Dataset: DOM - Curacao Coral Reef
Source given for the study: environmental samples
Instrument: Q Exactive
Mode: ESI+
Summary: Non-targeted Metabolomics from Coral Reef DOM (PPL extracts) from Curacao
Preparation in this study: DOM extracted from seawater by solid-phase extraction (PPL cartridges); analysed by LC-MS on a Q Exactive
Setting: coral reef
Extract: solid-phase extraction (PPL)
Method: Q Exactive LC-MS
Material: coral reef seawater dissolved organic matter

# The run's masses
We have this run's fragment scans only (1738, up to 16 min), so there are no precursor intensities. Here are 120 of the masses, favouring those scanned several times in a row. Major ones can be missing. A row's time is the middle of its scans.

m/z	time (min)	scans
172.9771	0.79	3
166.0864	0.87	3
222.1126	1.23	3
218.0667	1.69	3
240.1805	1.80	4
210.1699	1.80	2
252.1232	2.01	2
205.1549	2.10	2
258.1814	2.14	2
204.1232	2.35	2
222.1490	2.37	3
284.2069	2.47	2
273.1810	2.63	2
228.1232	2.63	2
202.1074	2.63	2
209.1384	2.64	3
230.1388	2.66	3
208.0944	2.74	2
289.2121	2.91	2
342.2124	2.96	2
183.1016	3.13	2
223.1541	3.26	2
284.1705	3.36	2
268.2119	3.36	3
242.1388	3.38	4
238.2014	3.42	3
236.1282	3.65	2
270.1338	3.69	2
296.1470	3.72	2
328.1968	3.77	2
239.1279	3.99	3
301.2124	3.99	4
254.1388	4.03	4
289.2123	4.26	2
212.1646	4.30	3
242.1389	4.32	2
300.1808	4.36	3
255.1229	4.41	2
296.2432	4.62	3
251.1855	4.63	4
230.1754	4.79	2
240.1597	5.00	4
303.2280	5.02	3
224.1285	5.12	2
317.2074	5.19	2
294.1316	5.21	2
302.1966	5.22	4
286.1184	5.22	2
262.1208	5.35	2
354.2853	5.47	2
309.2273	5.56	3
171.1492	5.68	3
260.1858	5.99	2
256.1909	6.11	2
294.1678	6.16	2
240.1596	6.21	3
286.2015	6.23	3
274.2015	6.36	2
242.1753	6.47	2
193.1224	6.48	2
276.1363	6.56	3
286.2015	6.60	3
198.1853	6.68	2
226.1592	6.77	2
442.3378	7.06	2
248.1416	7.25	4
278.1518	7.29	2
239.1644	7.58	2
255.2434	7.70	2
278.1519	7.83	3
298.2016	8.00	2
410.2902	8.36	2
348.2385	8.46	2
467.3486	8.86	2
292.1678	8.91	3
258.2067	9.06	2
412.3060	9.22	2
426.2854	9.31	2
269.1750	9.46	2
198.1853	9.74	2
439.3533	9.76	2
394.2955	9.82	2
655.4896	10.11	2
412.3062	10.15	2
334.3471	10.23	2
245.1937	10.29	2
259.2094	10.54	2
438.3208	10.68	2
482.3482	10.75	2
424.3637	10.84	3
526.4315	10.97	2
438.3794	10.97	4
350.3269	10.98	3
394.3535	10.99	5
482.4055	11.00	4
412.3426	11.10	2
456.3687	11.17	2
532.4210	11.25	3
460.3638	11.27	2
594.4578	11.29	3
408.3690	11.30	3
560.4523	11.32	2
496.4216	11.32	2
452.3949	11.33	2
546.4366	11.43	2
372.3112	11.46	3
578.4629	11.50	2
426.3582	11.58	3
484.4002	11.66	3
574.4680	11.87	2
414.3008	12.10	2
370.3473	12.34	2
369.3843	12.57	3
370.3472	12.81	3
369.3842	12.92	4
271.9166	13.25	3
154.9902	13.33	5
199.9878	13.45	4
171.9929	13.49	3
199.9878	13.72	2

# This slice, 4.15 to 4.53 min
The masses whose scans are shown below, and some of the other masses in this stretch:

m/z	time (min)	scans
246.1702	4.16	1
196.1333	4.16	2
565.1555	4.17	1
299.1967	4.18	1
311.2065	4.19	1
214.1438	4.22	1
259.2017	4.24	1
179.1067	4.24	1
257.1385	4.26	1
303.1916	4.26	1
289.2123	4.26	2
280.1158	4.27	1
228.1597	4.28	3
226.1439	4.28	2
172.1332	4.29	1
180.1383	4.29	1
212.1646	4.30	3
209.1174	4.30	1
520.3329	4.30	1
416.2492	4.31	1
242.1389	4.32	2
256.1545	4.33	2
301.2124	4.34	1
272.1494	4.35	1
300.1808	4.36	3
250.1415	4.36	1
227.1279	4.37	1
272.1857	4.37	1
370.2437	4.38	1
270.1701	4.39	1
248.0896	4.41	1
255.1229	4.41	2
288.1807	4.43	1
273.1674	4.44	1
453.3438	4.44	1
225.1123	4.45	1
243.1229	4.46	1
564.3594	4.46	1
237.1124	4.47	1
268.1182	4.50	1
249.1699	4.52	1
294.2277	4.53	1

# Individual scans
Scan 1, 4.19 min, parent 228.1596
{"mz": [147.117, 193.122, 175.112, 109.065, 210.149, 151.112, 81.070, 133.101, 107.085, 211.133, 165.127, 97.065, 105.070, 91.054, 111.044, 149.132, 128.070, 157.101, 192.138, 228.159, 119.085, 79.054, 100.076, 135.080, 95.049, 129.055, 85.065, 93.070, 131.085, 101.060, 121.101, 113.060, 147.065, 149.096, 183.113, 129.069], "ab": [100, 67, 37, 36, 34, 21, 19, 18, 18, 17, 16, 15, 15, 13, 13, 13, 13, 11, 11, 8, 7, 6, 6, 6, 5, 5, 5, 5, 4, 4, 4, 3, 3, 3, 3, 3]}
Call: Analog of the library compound (NC(CCCCCC(=O)O)CCCCC(=O)O); mass difference -18.0106, -H2O. Ion formula C12H22NO3+. The formula is firmer than the structure.
Peak formulas, by exact mass:
- m/z 79.054 C6H7+
- m/z 81.070 C6H9+
- m/z 85.065 C5H9O+
- m/z 91.054 C7H7+
- m/z 93.070 C7H9+
- m/z 95.049 C6H7O+
- m/z 97.065 C6H9O+
- m/z 105.070 C8H9+
- m/z 107.085 C8H11+
- m/z 109.065 C7H9O+
- m/z 111.044 C6H7O2+
- m/z 113.060 C6H9O2+
- m/z 119.085 C9H11+
- m/z 129.069 C10H9+
- m/z 131.085 C10H11+
- m/z 133.101 C10H13+
- m/z 147.117 C11H15+
- m/z 149.096 C10H13O+
- m/z 151.112 C10H15O+ loss of C2H7NO2
- m/z 157.101 C12H13+
- m/z 165.127 C11H17O+ loss of CH5NO2
- m/z 175.112 C12H15O+ loss of 2 H2O + NH3
- m/z 193.122 C12H17O2+ loss of H2O + NH3
- m/z 211.133 C12H19O3+ loss of NH3
- m/z 228.159 C12H22NO3+ precursor

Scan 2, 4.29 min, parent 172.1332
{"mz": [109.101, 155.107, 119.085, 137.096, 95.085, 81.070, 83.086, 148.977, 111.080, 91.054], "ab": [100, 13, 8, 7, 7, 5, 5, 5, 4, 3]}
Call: Likely formula C9H14O2 ([M+NH4]+, ion C9H18NO2+). Estimated probability 0.83.
Peak formulas, by exact mass:
- m/z 81.070 C6H9+ loss of C3H9NO2
- m/z 83.086 C6H11+ loss of C3H7NO2
- m/z 95.085 C7H11+ loss of C2H7NO2
- m/z 109.101 C8H13+ loss of CH5NO2
- m/z 111.080 C7H11O+ loss of C2H7NO
- m/z 119.085 C9H11+ loss of 2 H2O + NH3
- m/z 137.096 C9H13O+ loss of H2O + NH3
- m/z 155.107 C9H15O2+ loss of NH3

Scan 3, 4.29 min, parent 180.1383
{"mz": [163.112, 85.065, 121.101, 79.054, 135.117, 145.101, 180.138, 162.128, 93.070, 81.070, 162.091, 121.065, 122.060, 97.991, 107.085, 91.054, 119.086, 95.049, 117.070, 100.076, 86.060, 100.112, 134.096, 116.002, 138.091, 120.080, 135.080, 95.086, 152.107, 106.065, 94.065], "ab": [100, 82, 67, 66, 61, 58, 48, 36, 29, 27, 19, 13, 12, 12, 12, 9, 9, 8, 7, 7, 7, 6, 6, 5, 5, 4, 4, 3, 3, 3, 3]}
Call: Ion formula C11H18NO+; adduct and structure open. Estimated probability 0.99.
Peak formulas, by exact mass:
- m/z 79.054 C6H7+
- m/z 81.070 C6H9+ loss of C5H9NO
- m/z 85.065 C5H9O+ loss of C6H9N
- m/z 86.060 C4H8NO+ loss of C7H10
- m/z 91.054 C7H7+ loss of C4H11NO
- m/z 93.070 C7H9+ loss of C4H9NO
- m/z 95.049 C6H7O+ loss of C5H11N
- m/z 100.076 C5H10NO+ loss of C6H8
- m/z 100.112 C6H14N+ loss of C5H4O
- m/z 107.085 C8H11+ loss of C3H7NO
- m/z 117.070 C9H9+
- m/z 119.086 C9H11+ loss of C2H7NO
- m/z 120.080 C8H10N+ loss of C3H8O
- m/z 121.065 C8H9O+ loss of C3H9N
- m/z 122.060 C7H8NO+ loss of C4H10
- m/z 134.096 C9H12N+ loss of C2H6O
- m/z 135.117 C10H15+ loss of CH3NO
- m/z 138.091 C8H12NO+ loss of C3H6
- m/z 145.101 C11H13+ loss of H2O + NH3
- m/z 162.128 C11H16N+ loss of H2O
- m/z 163.112 C11H15O+ loss of NH3
- m/z 180.138 C11H18NO+ precursor

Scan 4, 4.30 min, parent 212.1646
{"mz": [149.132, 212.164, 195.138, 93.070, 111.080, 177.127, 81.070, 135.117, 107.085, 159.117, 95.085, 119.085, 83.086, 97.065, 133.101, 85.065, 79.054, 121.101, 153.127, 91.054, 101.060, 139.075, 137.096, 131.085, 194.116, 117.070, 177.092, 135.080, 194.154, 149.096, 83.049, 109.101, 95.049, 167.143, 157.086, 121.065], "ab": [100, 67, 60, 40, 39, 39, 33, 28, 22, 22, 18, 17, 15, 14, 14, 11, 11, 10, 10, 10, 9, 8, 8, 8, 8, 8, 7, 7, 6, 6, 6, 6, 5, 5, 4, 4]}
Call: Ion formula C12H22NO2+; adduct and structure open. Estimated probability 1.00.
Peak formulas, by exact mass:
- m/z 79.054 C6H7+
- m/z 81.070 C6H9+
- m/z 83.049 C5H7O+
- m/z 83.086 C6H11+
- m/z 85.065 C5H9O+
- m/z 91.054 C7H7+
- m/z 93.070 C7H9+
- m/z 95.049 C6H7O+
- m/z 95.085 C7H11+
- m/z 97.065 C6H9O+
- m/z 101.060 C5H9O2+
- m/z 107.085 C8H11+
- m/z 109.101 C8H13+
- m/z 111.080 C7H11O+
- m/z 117.070 C9H9+
- m/z 119.085 C9H11+
- m/z 131.085 C10H11+
- m/z 133.101 C10H13+
- m/z 135.080 C9H11O+
- m/z 135.117 C10H15+ loss of C2H7NO2
- m/z 137.096 C9H13O+ loss of C3H9NO
- m/z 139.075 C8H11O2+ loss of C4H11N
- m/z 149.096 C10H13O+
- m/z 149.132 C11H17+ loss of CH5NO2
- m/z 153.127 C10H17O+ loss of C2H5NO
- m/z 159.117 C12H15+ loss of 2 H2O + NH3
- m/z 167.143 C11H19O+ loss of CH3NO
- m/z 177.127 C12H17O+ loss of H2O + NH3
- m/z 194.154 C12H20NO+ loss of H2O
- m/z 195.138 C12H19O2+ loss of NH3
- m/z 212.164 C12H22NO2+ precursor

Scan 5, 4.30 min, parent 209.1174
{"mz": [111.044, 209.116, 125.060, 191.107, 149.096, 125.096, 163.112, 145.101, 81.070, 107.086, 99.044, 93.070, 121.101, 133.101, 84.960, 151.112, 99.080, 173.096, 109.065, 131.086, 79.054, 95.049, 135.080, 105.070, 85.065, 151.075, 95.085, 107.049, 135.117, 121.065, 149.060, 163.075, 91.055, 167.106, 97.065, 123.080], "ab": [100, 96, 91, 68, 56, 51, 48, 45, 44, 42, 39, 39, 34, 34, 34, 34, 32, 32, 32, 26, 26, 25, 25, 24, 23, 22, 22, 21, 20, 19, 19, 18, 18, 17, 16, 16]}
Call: Ion formula C12H17O3+; adduct and structure open. Estimated probability 1.00.
Peak formulas, by exact mass:
- m/z 79.054 C6H7+
- m/z 81.070 C6H9+
- m/z 85.065 C5H9O+
- m/z 91.055 C7H7+
- m/z 93.070 C7H9+
- m/z 95.049 C6H7O+
- m/z 95.085 C7H11+
- m/z 97.065 C6H9O+
- m/z 99.044 C5H7O2+
- m/z 99.080 C6H11O+
- m/z 105.070 C8H9+
- m/z 107.049 C7H7O+
- m/z 107.086 C8H11+
- m/z 109.065 C7H9O+
- m/z 111.044 C6H7O2+ loss of C6H10O
- m/z 121.065 C8H9O+ loss of C4H8O2
- m/z 123.080 C8H11O+ loss of C4H6O2
- m/z 125.060 C7H9O2+ loss of C5H8O
- m/z 125.096 C8H13O+ loss of C4H4O2
- m/z 131.086 C10H11+ loss of C2H6O3
- m/z 133.101 C10H13+ loss of C2H4O3
- m/z 135.080 C9H11O+ loss of C3H6O2
- m/z 135.117 C10H15+ loss of C2H2O3
- m/z 145.101 C11H13+ loss of CH2O2 + H2O
- m/z 149.060 C9H9O2+ loss of C3H8O
- m/z 149.096 C10H13O+ loss of C2H4O2
- m/z 151.075 C9H11O2+ loss of C3H6O
- m/z 151.112 C10H15O+ loss of C2H2O2
- m/z 163.075 C10H11O2+ loss of C2H6O
- m/z 163.112 C11H15O+ loss of CH2O2
- m/z 167.106 C10H15O2+ loss of C2H2O
- m/z 173.096 C12H13O+ loss of 2 H2O
- m/z 191.107 C12H15O2+ loss of H2O
- m/z 209.116 C12H17O3+ precursor

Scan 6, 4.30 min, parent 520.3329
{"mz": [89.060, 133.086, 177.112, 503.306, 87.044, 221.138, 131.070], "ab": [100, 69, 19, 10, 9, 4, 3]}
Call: undecaethylene glycol, C22H46O12, [M+NH4]+, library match (level 2). SMILES O(CCOCCOCCOCCO)CCOCCOCCOCCOCCOCCOCCO. Class: Organic oxygen compounds / Organooxygen compounds.
Peak formulas, by exact mass:
- m/z 87.044 C4H7O2+
- m/z 89.060 C4H9O2+ from *CCOCCO
- m/z 131.070 C6H11O3+
- m/z 133.086 C6H13O3+ from *CCOCCOCCO
- m/z 177.112 C8H17O4+ from *CCOCCOCCOCCO
- m/z 221.138 C10H21O5+ from *CCOCCOCCOCCOCCO
- m/z 503.306 C22H47O12+ loss of NH3

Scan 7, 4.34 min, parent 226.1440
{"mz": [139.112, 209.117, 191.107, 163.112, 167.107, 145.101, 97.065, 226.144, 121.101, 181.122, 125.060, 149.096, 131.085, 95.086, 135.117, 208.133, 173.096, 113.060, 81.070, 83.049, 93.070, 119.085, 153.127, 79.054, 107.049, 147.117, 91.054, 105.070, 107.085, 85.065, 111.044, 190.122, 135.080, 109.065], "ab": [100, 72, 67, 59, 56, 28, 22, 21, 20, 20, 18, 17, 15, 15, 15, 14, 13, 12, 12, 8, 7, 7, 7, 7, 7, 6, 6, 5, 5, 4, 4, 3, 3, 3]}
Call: Ion formula C12H20NO3+; adduct and structure open. Estimated probability 0.96.
Peak formulas, by exact mass:
- m/z 79.054 C6H7+
- m/z 81.070 C6H9+
- m/z 83.049 C5H7O+
- m/z 85.065 C5H9O+
- m/z 91.054 C7H7+
- m/z 93.070 C7H9+
- m/z 95.086 C7H11+
- m/z 97.065 C6H9O+
- m/z 105.070 C8H9+
- m/z 107.049 C7H7O+
- m/z 107.085 C8H11+
- m/z 113.060 C6H9O2+
- m/z 119.085 C9H11+
- m/z 125.060 C7H9O2+
- m/z 131.085 C10H11+
- m/z 135.117 C10H15+ loss of C2H5NO3
- m/z 139.112 C9H15O+ loss of C3H5NO2
- m/z 145.101 C11H13+
- m/z 147.117 C11H15+ loss of CH5NO3
- m/z 149.096 C10H13O+ loss of C2H7NO2
- m/z 153.127 C10H17O+ loss of C2H3NO2
- m/z 163.112 C11H15O+ loss of CH5NO2
- m/z 167.107 C10H15O2+ loss of C2H5NO
- m/z 173.096 C12H13O+ loss of 2 H2O + NH3
- m/z 181.122 C11H17O2+ loss of CH3NO
- m/z 191.107 C12H15O2+ loss of H2O + NH3
- m/z 208.133 C12H18NO2+ loss of H2O
- m/z 209.117 C12H17O3+ loss of NH3
- m/z 226.144 C12H20NO3+ precursor

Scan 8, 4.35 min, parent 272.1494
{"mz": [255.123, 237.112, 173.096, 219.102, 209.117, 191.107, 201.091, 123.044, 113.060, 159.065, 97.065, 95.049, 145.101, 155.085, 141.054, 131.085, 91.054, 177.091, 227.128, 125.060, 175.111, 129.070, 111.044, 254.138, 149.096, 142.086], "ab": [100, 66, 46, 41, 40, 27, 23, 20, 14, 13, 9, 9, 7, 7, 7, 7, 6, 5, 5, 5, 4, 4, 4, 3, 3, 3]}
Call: Ion formula C13H22NO5+; adduct and structure open. Estimated probability 1.00.
Peak formulas, by exact mass:
- m/z 91.054 C7H7+
- m/z 95.049 C6H7O+
- m/z 97.065 C6H9O+
- m/z 113.060 C6H9O2+
- m/z 123.044 C7H7O2+
- m/z 125.060 C7H9O2+
- m/z 131.085 C10H11+
- m/z 141.054 C7H9O3+
- m/z 145.101 C11H13+
- m/z 155.085 C12H11+
- m/z 159.065 C7H11O4+
- m/z 173.096 C12H13O+
- m/z 175.111 C12H15O+
- m/z 177.091 C11H13O2+
- m/z 191.107 C12H15O2+
- m/z 201.091 C13H13O2+
- m/z 209.117 C12H17O3+ loss of CH5NO2
- m/z 219.102 C13H15O3+ loss of 2 H2O + NH3
- m/z 227.128 C12H19O4+ loss of CH3NO
- m/z 237.112 C13H17O4+ loss of H2O + NH3
- m/z 255.123 C13H19O5+ loss of NH3

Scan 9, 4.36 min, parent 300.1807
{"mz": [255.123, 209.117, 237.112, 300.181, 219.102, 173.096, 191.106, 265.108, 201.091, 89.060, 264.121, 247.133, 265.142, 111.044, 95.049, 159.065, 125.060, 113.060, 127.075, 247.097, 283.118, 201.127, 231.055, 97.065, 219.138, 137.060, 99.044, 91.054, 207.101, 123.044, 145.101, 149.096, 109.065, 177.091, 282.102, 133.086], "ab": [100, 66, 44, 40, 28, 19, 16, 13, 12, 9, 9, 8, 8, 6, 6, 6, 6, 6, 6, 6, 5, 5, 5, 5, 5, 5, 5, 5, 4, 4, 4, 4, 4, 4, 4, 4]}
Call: Ion formula C15H26NO5+; adduct and structure open. Estimated probability 0.99.
Peak formulas, by exact mass:
- m/z 89.060 C4H9O2+
- m/z 91.054 C7H7+
- m/z 95.049 C6H7O+
- m/z 97.065 C6H9O+
- m/z 99.044 C5H7O2+
- m/z 109.065 C7H9O+
- m/z 111.044 C6H7O2+
- m/z 113.060 C6H9O2+
- m/z 123.044 C7H7O2+
- m/z 125.060 C7H9O2+
- m/z 127.075 C7H11O2+
- m/z 133.086 C6H13O3+
- m/z 137.060 C8H9O2+
- m/z 145.101 C11H13+
- m/z 149.096 C10H13O+
- m/z 159.065 C7H11O4+
- m/z 173.096 C12H13O+
- m/z 191.106 C12H15O2+
- m/z 201.091 C13H13O2+
- m/z 201.127 C14H17O+
- m/z 207.101 C12H15O3+
- m/z 209.117 C12H17O3+ loss of C3H9NO2
- m/z 219.102 C13H15O3+
- m/z 219.138 C14H19O2+
- m/z 237.112 C13H17O4+
- m/z 247.133 C15H19O3+ loss of 2 H2O + NH3
- m/z 255.123 C13H19O5+ loss of C2H7N
- m/z 300.181 C15H26NO5+ precursor

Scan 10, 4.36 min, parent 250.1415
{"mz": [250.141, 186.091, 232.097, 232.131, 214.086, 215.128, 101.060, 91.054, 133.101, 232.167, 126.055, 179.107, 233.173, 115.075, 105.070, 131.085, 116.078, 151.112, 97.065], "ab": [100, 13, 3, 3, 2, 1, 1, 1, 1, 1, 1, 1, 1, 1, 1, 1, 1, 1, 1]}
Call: Ion formula C12H21NNaO3+; adduct and structure open. Another ion of the same compound would help confirm this.

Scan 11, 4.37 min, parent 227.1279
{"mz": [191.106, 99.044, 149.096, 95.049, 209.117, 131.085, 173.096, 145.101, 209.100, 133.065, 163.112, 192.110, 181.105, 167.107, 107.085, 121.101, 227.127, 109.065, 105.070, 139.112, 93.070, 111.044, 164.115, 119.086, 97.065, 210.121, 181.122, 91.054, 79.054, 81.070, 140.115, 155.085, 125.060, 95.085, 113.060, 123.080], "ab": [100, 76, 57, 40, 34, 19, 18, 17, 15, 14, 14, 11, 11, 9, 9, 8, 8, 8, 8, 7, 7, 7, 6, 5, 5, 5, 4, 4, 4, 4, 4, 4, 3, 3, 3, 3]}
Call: Ion formula C12H19O4+; adduct and structure open. Estimated probability 1.00.
Peak formulas, by exact mass:
- m/z 93.070 C7H9+
- m/z 95.049 C6H7O+
- m/z 97.065 C6H9O+
- m/z 99.044 C5H7O2+
- m/z 105.070 C8H9+
- m/z 107.085 C8H11+
- m/z 109.065 C7H9O+
- m/z 111.044 C6H7O2+
- m/z 119.086 C9H11+
- m/z 131.085 C10H11+
- m/z 133.065 C9H9O+
- m/z 139.112 C9H15O+ loss of C3H4O3
- m/z 145.101 C11H13+
- m/z 149.096 C10H13O+ loss of C2H6O3
- m/z 163.112 C11H15O+ loss of CH2O2 + H2O
- m/z 167.107 C10H15O2+ loss of C2H4O2
- m/z 173.096 C12H13O+ loss of 3 H2O
- m/z 181.122 C11H17O2+ loss of CH2O2
- m/z 191.106 C12H15O2+ loss of 2 H2O
- m/z 209.117 C12H17O3+ loss of H2O
- m/z 227.127 C12H19O4+ precursor

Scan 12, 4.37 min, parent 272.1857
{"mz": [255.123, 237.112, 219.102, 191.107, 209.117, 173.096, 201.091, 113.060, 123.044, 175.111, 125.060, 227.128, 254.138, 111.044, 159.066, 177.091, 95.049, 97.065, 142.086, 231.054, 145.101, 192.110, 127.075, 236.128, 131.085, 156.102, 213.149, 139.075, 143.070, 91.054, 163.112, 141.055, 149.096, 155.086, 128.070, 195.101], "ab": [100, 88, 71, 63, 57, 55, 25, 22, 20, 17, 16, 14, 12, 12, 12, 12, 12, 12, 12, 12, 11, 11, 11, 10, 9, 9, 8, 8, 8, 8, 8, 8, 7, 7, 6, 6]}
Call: Tentative composition C14H26NO4+. The call may need more than this one scan. Estimated probability 0.57.
Peak formulas, by exact mass:
- m/z 91.054 C7H7+
- m/z 95.049 C6H7O+
- m/z 97.065 C6H9O+
- m/z 111.044 C6H7O2+
- m/z 113.060 C6H9O2+
- m/z 123.044 C7H7O2+
- m/z 125.060 C7H9O2+
- m/z 127.075 C7H11O2+
- m/z 128.070 C6H10NO2+
- m/z 131.085 C10H11+
- m/z 139.075 C8H11O2+
- m/z 141.055 C7H9O3+
- m/z 142.086 C7H12NO2+
- m/z 143.070 C7H11O3+
- m/z 145.101 C11H13+
- m/z 149.096 C10H13O+
- m/z 155.086 C12H11+
- m/z 156.102 C8H14NO2+
- m/z 159.066 C7H11O4+
- m/z 163.112 C11H15O+
- m/z 173.096 C12H13O+
- m/z 175.111 C12H15O+
- m/z 177.091 C11H13O2+
- m/z 191.107 C12H15O2+
- m/z 195.101 C11H15O3+
- m/z 209.117 C12H17O3+
- m/z 213.149 C12H21O3+ loss of C2H5NO
- m/z 227.128 C12H19O4+ loss of C2H7N

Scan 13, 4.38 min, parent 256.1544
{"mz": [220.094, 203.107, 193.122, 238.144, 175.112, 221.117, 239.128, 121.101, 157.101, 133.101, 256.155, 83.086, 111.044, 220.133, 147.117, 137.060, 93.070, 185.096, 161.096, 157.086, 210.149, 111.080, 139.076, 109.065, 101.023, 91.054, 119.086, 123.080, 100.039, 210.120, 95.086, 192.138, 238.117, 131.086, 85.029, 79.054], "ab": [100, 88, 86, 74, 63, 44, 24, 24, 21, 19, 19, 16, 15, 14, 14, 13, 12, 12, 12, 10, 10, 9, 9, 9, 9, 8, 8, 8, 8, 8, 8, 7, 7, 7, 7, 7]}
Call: Ion formula C13H22NO4+; adduct and structure open. Estimated probability 1.00.
Peak formulas, by exact mass:
- m/z 79.054 C6H7+
- m/z 83.086 C6H11+
- m/z 85.029 C4H5O2+
- m/z 91.054 C7H7+
- m/z 93.070 C7H9+
- m/z 95.086 C7H11+
- m/z 100.039 C4H6NO2+
- m/z 101.023 C4H5O3+
- m/z 109.065 C7H9O+
- m/z 111.044 C6H7O2+
- m/z 111.080 C7H11O+
- m/z 119.086 C9H11+
- m/z 123.080 C8H11O+
- m/z 131.086 C10H11+
- m/z 133.101 C10H13+
- m/z 137.060 C8H9O2+
- m/z 139.076 C8H11O2+
- m/z 147.117 C11H15+
- m/z 157.086 C8H13O3+ loss of C5H9NO
- m/z 157.101 C12H13+
- m/z 161.096 C11H13O+
- m/z 175.112 C12H15O+
- m/z 185.096 C13H13O+
- m/z 192.138 C12H18NO+ loss of CH2O2 + H2O
- m/z 193.122 C12H17O2+ loss of CH5NO2
- m/z 203.107 C13H15O2+ loss of 2 H2O + NH3
- m/z 210.149 C12H20NO2+ loss of CH2O2
- m/z 220.133 C13H18NO2+ loss of 2 H2O
- m/z 221.117 C13H17O3+ loss of H2O + NH3
- m/z 238.144 C13H20NO3+ loss of H2O
- m/z 239.128 C13H19O4+ loss of NH3
- m/z 256.155 C13H22NO4+ precursor

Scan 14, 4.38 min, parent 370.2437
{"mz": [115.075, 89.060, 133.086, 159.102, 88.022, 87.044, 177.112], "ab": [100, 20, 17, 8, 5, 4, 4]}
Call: Likely formula C16H32O8 ([M+NH4]+, ion C16H36NO8+). Estimated probability 0.98.
Peak formulas, by exact mass:
- m/z 89.060 C4H9O2+
- m/z 115.075 C6H11O2+
- m/z 133.086 C6H13O3+
- m/z 159.102 C8H15O3+

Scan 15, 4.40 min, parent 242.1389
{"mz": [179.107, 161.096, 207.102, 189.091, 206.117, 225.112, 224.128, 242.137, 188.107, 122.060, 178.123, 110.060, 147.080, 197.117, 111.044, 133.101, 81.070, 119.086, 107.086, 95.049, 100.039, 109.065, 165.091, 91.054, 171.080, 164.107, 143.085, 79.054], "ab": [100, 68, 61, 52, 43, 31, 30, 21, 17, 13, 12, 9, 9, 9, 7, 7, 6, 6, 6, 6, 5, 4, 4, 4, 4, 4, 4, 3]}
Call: Ion formula C12H20NO4+; adduct and structure open. Estimated probability 1.00.
Peak formulas, by exact mass:
- m/z 81.070 C6H9+
- m/z 95.049 C6H7O+
- m/z 100.039 C4H6NO2+
- m/z 107.086 C8H11+
- m/z 109.065 C7H9O+
- m/z 110.060 C6H8NO+
- m/z 111.044 C6H7O2+
- m/z 119.086 C9H11+
- m/z 122.060 C7H8NO+
- m/z 133.101 C10H13+
- m/z 147.080 C10H11O+
- m/z 161.096 C11H13O+
- m/z 165.091 C10H13O2+ loss of C2H7NO2
- m/z 178.123 C11H16NO+ loss of CH2O2 + H2O
- m/z 179.107 C11H15O2+ loss of CH5NO2
- m/z 188.107 C12H14NO+ loss of 3 H2O
- m/z 189.091 C12H13O2+ loss of 2 H2O + NH3
- m/z 197.117 C11H17O3+ loss of CH3NO
- m/z 206.117 C12H16NO2+ loss of 2 H2O
- m/z 207.102 C12H15O3+ loss of H2O + NH3
- m/z 224.128 C12H18NO3+ loss of H2O
- m/z 225.112 C12H17O4+ loss of NH3
- m/z 242.137 C12H20NO4+ precursor

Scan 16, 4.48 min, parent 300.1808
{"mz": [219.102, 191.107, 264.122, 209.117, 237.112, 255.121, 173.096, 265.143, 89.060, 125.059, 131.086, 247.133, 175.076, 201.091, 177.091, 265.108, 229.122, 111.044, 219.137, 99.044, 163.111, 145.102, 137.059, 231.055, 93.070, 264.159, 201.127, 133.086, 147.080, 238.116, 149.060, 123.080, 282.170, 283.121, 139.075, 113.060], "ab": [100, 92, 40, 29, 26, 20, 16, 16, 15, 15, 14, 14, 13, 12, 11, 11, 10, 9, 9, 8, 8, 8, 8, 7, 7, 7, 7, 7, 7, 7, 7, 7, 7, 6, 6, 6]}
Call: Likely formula C15H22O5 ([M+NH4]+, ion C15H26NO5+). Estimated probability 0.92.
Peak formulas, by exact mass:
- m/z 89.060 C4H9O2+
- m/z 93.070 C7H9+
- m/z 99.044 C5H7O2+
- m/z 111.044 C6H7O2+
- m/z 113.060 C6H9O2+
- m/z 123.080 C8H11O+
- m/z 125.059 C7H9O2+
- m/z 131.086 C10H11+
- m/z 133.086 C6H13O3+
- m/z 137.059 C8H9O2+
- m/z 139.075 C8H11O2+
- m/z 145.102 C11H13+
- m/z 147.080 C10H11O+
- m/z 149.060 C9H9O2+
- m/z 163.111 C11H15O+
- m/z 173.096 C12H13O+
- m/z 191.107 C12H15O2+
- m/z 201.091 C13H13O2+
- m/z 201.127 C14H17O+
- m/z 209.117 C12H17O3+ loss of C3H9NO2
- m/z 219.102 C13H15O3+
- m/z 219.137 C14H19O2+
- m/z 229.122 C15H17O2+
- m/z 237.112 C13H17O4+
- m/z 247.133 C15H19O3+ loss of 2 H2O + NH3
- m/z 264.159 C15H22NO3+ loss of 2 H2O
- m/z 265.143 C15H21O4+ loss of H2O + NH3
- m/z 282.170 C15H24NO4+ loss of H2O

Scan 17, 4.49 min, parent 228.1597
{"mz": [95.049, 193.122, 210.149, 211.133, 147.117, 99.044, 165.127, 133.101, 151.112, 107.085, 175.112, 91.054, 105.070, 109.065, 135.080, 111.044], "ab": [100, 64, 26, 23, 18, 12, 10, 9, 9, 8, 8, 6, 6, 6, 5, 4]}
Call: Ion formula C12H22NO3+; adduct and structure open. Estimated probability 1.00.
Peak formulas, by exact mass:
- m/z 91.054 C7H7+
- m/z 95.049 C6H7O+
- m/z 99.044 C5H7O2+
- m/z 105.070 C8H9+
- m/z 107.085 C8H11+
- m/z 109.065 C7H9O+
- m/z 133.101 C10H13+
- m/z 135.080 C9H11O+
- m/z 147.117 C11H15+
- m/z 151.112 C10H15O+ loss of C2H7NO2
- m/z 165.127 C11H17O+ loss of CH5NO2
- m/z 175.112 C12H15O+ loss of 2 H2O + NH3
- m/z 193.122 C12H17O2+ loss of H2O + NH3
- m/z 210.149 C12H20NO2+ loss of H2O
- m/z 211.133 C12H19O3+ loss of NH3

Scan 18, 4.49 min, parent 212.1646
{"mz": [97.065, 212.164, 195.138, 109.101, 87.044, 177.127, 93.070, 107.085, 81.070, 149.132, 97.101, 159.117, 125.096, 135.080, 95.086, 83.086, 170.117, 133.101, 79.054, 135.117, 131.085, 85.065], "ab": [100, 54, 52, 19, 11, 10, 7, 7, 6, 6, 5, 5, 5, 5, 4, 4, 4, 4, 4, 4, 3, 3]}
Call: Ion formula C12H22NO2+; adduct and structure open. Estimated probability 0.99.
Peak formulas, by exact mass:
- m/z 81.070 C6H9+
- m/z 83.086 C6H11+
- m/z 87.044 C4H7O2+
- m/z 93.070 C7H9+
- m/z 95.086 C7H11+
- m/z 97.065 C6H9O+
- m/z 97.101 C7H13+
- m/z 107.085 C8H11+
- m/z 109.101 C8H13+
- m/z 125.096 C8H13O+ loss of C4H9NO
- m/z 135.080 C9H11O+
- m/z 149.132 C11H17+ loss of CH5NO2
- m/z 159.117 C12H15+ loss of 2 H2O + NH3
- m/z 177.127 C12H17O+ loss of H2O + NH3
- m/z 195.138 C12H19O2+ loss of NH3
- m/z 212.164 C12H22NO2+ precursor

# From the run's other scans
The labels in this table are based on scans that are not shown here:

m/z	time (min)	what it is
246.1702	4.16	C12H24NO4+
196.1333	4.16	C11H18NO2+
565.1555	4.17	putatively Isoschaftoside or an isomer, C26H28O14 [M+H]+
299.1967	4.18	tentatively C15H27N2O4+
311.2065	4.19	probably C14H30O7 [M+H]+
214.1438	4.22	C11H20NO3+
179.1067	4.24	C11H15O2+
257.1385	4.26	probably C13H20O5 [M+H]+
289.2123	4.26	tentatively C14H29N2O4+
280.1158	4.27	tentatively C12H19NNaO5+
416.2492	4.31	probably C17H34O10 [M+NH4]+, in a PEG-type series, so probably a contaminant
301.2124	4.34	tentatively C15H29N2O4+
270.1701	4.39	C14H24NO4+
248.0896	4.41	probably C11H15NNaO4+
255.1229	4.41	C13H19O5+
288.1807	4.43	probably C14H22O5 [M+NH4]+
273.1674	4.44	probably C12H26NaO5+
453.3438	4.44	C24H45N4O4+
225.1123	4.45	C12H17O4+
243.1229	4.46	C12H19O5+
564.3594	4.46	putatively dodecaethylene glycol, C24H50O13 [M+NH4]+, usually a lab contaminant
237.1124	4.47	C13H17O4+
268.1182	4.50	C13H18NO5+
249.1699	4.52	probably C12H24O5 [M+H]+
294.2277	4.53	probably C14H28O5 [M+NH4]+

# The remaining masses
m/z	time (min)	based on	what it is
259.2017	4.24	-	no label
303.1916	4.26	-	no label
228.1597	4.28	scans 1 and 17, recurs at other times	C12H22NO3+ (perhaps background, or a peak's tail)
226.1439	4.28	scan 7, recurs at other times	C12H20NO3+ (perhaps background, or a peak's tail)
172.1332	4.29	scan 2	probably C9H14O2 [M+NH4]+
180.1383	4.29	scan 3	C11H18NO+
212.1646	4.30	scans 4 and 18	C12H22NO2+
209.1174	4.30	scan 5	C12H17O3+
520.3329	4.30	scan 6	putatively undecaethylene glycol, C22H46O12 [M+NH4]+, usually a lab contaminant
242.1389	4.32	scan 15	C12H20NO4+
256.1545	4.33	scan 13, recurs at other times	C13H22NO4+ (perhaps background, or a peak's tail)
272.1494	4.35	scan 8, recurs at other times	C13H22NO5+ (perhaps background, or a peak's tail)
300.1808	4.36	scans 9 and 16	probably C15H22O5 [M+NH4]+
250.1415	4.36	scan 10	probably C12H21NNaO3+
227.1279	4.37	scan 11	C12H19O4+
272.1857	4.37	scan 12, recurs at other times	tentatively C14H26NO4+ (perhaps background, or a peak's tail)
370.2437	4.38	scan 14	probably C16H32O8 [M+NH4]+